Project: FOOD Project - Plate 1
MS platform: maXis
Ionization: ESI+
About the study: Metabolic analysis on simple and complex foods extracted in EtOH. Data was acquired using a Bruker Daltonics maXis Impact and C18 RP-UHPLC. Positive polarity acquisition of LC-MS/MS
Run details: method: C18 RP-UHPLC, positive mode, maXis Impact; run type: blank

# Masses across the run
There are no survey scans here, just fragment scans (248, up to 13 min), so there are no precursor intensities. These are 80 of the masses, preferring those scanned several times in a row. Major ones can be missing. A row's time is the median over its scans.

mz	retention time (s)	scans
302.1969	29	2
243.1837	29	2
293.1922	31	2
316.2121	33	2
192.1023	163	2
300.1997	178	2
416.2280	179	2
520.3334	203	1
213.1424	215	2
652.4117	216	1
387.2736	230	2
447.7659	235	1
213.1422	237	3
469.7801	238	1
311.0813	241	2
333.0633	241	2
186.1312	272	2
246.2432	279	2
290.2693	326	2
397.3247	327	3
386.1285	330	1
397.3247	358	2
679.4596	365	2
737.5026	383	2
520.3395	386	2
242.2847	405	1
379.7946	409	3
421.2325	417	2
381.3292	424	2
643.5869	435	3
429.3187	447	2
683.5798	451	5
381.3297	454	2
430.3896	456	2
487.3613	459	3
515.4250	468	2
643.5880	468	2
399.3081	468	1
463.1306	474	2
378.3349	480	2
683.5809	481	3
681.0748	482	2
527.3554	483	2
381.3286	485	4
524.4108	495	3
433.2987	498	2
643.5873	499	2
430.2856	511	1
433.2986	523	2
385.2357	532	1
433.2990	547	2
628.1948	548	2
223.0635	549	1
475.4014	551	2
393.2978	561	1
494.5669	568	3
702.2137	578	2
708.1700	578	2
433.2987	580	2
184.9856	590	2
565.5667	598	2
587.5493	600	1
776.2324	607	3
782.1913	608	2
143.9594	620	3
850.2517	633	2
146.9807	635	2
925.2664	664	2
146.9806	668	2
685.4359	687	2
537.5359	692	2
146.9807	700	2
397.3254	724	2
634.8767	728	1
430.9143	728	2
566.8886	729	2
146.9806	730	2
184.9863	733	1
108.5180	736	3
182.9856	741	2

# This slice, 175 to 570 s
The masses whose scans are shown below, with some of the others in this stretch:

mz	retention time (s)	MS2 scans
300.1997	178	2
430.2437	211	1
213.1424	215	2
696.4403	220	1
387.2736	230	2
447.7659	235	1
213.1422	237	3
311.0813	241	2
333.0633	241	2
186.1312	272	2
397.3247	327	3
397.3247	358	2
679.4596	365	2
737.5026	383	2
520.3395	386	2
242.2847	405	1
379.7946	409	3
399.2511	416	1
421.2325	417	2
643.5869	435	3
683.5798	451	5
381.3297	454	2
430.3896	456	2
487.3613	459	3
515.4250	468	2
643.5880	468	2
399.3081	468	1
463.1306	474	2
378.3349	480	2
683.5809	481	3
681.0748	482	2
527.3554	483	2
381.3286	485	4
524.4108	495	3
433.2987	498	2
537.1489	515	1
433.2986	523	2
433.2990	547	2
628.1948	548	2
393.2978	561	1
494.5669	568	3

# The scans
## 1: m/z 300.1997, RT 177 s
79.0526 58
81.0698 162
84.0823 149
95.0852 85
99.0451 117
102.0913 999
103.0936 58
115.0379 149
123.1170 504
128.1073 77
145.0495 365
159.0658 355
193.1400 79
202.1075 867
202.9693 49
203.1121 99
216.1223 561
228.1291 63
Probably not a sample metabolite as such: magnesium adduct ion, MgC12H31NO4Na+.

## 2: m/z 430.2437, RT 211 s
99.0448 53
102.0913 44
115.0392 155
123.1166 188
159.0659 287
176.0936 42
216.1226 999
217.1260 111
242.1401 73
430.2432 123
Likely COC(=O)CCC(=O)OCCN1C(C)(C)CC(OC(=O)CCC(=O)OC)CC1(C)C (C21H35NO8, [M+H]+). Likely class: Carboxylic acids and derivatives.
Candidates for C21H35NO8 [M+H]+, with the chance of each:
  COC(=O)CCC(=O)OCCN1C(C)(C)CC(OC(=O)CCC(=O)OC)CC1(C)C 78%
  other 22%
Annotated peaks:
  430.2432 C21H36NO8+ precursor
  242.1401 C12H20NO4+
  216.1226 C10H18NO4+
  159.0659 C7H11O4+
  123.1166 C9H15+
  115.0392 C5H7O3+
  102.0913 C5H12NO+
  99.0448 C5H7O2+

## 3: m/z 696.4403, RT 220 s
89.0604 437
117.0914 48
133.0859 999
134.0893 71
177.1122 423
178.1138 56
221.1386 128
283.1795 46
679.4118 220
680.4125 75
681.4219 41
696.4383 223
Likely HO-PEG15-OH, OCCOCCOCCOCCOCCOCCOCCOCCOCCOCCOCCOCCOCCOCCOCCO (C30H62O16, [M+NH4]+). Likely class: Organooxygen compounds.
Candidates for C30H62O16 [M+NH4]+, with the chance of each:
  HO-PEG15-OH, OCCOCCOCCOCCOCCOCCOCCOCCOCCOCCOCCOCCOCCOCCOCCO 75%
  other 25%
Annotated peaks:
  696.4383 C30H66NO16+ precursor
  679.4118 C30H63O16+ loss of NH3
  221.1386 C10H21O5+
  177.1122 C8H17O4+
  133.0859 C6H13O3+
  117.0914 C6H13O2+
  89.0604 C4H9O2+

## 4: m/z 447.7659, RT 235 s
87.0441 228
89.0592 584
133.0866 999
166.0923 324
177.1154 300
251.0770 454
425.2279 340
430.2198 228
Low-mass fragments fit 133.0866 C6H13O3+, 89.0592 C4H9O2+, 87.0441 C4H7O2+.

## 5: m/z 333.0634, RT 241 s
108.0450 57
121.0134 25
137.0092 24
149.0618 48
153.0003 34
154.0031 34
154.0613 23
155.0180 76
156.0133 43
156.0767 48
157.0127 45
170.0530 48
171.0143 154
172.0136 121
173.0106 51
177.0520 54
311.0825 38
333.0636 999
Likely Sulfadimethoxine, COc1cc(NS(=O)(=O)c2ccc(N)cc2)nc(OC)n1 (C12H14N4O4S, [M+Na]+). Likely class: Benzene and substituted derivatives. Another ion of the same compound would help confirm this.
Annotated peaks:
  333.0636 C12H14N4NaO4S+ precursor
  177.0520 C8H10NaO3+
  170.0530 C4H9N3NaO3+
  156.0767 C6H10N3O2+
  154.0613 C6H8N3O2+
  153.0003 C7H5O2S+
  137.0092 C4HN4O2+
  108.0450 C6H6NO+

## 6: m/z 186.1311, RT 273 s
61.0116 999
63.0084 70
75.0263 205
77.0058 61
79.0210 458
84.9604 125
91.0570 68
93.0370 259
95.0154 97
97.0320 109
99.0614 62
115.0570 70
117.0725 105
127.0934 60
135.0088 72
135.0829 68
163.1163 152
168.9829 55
Tentative composition C10H20NS+.
Annotated peaks:
  117.0725 C6H13S+ loss of C4H7N
  115.0570 C6H11S+ loss of C4H9N
  91.0570 C4H11S+ loss of C6H9N
  75.0263 C3H7S+
  61.0116 C2H5S+

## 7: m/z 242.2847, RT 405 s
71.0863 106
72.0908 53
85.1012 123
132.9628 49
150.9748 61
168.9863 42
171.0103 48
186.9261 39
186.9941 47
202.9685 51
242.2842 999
The ion is C16H36N+.

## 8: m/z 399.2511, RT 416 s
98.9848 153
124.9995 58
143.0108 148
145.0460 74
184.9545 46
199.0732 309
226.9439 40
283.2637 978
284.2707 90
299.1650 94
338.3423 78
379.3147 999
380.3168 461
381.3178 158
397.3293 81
The ion is C18H40O7P+. Some main peaks are unassigned, so the spectrum may be mixed.

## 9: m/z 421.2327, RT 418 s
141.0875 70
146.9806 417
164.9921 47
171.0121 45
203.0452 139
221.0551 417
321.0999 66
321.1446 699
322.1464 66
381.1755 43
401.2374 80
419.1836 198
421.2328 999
C18H39O7P, seen as [M+Na]+. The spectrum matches Tri(butoxyethyl)phosphate, C(CCC)OCCOP(=O)(OCCOCCCC)OCCOCCCC (MSI level 2). Isomers are not excluded. (Organic phosphoric acids and derivatives).
Annotated peaks:
  421.2328 C18H39NaO7P+ precursor
  321.1446 C12H27NaO6P+
  221.0551 C6H15NaO5P+
  203.0452 C6H13NaO4P+

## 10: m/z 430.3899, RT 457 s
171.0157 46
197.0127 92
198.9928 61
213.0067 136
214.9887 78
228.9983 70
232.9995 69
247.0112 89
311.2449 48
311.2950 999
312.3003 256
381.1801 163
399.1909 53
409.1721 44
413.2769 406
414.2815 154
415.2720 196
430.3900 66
Tentative composition C25H52NO4+.

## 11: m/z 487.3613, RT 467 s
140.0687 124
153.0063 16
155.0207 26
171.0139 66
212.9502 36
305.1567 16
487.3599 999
The ion is C25H52NaO7+. Another ion of the same compound would help confirm this.

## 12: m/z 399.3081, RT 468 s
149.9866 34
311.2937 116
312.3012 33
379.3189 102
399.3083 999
Tentative composition C21H44NaO5+. Another ion of the same compound would help confirm this.

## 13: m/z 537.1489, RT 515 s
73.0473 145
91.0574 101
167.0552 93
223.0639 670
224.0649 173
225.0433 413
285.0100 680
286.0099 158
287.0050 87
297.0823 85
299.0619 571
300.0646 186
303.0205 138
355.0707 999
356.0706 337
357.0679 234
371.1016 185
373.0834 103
Reads as siloxane background ion.

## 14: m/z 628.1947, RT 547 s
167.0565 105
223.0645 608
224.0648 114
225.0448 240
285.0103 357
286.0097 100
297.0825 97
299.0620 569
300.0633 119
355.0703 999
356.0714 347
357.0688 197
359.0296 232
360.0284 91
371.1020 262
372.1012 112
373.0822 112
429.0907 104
Reads as siloxane background ion.

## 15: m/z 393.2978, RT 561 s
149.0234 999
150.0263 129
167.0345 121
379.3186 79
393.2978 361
Ion C22H42NaO4+, likely [M+Na]+ of C22H42O4; structure open.

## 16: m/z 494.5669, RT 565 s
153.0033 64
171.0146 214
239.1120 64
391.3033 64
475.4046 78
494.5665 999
Tentative composition C34H72N+.

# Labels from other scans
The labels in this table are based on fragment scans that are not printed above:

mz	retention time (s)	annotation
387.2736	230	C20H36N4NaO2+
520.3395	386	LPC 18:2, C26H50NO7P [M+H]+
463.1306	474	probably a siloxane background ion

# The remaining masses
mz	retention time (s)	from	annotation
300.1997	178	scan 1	probably a magnesium adduct ion
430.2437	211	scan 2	likely COC(=O)CCC(=O)OCCN1C(C)(C)CC(OC(=O)CCC(=O)OC)CC1(C)C, C21H35NO8 [M+H]+, usually a lab contaminant
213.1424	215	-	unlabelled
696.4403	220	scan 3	likely HO-PEG15-OH, C30H62O16 [M+NH4]+, usually a lab contaminant
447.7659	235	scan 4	unlabelled
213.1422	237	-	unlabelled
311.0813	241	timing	probably [M+H]+ of the molecule that gives 333.0633 (likely Sulfadimethoxine), often an added standard
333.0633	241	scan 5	likely Sulfadimethoxine, C12H14N4O4S [M+Na]+, often an added standard
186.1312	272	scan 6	tentatively C10H20NS+
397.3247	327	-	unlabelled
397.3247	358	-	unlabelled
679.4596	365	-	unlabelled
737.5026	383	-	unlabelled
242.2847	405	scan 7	probably C16H36N+
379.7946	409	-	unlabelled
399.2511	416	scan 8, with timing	probably [M+H]+ of the molecule that gives 421.2325 (putatively Tri(butoxyethyl)phosphate), usually a lab contaminant
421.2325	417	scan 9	putatively Tri(butoxyethyl)phosphate, C18H39O7P [M+Na]+, usually a lab contaminant
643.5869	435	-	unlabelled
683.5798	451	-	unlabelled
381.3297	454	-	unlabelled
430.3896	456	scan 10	tentatively C25H52NO4+
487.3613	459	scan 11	probably C25H52NaO7+
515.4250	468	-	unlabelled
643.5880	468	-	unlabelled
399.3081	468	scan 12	tentatively C21H44NaO5+
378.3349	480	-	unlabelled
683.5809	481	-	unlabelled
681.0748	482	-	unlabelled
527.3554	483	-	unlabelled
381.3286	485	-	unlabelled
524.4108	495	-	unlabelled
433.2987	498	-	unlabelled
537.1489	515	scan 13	probably a siloxane background ion
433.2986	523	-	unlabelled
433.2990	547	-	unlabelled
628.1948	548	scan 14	probably a siloxane background ion
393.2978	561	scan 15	probably C22H42O4 [M+Na]+
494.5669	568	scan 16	tentatively C34H72N+

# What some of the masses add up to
- At 241 s, 2 masses probably come from one molecule, likely Sulfadimethoxine (C12H14N4O4S), often an added standard: 333.0633 [M+Na]+ and 311.0813 [M+H]+.
- At 417 s, 2 masses probably come from one molecule, putatively Tri(butoxyethyl)phosphate (C18H39O7P), usually a lab contaminant: 421.2325 [M+Na]+ and 399.2511 [M+H]+.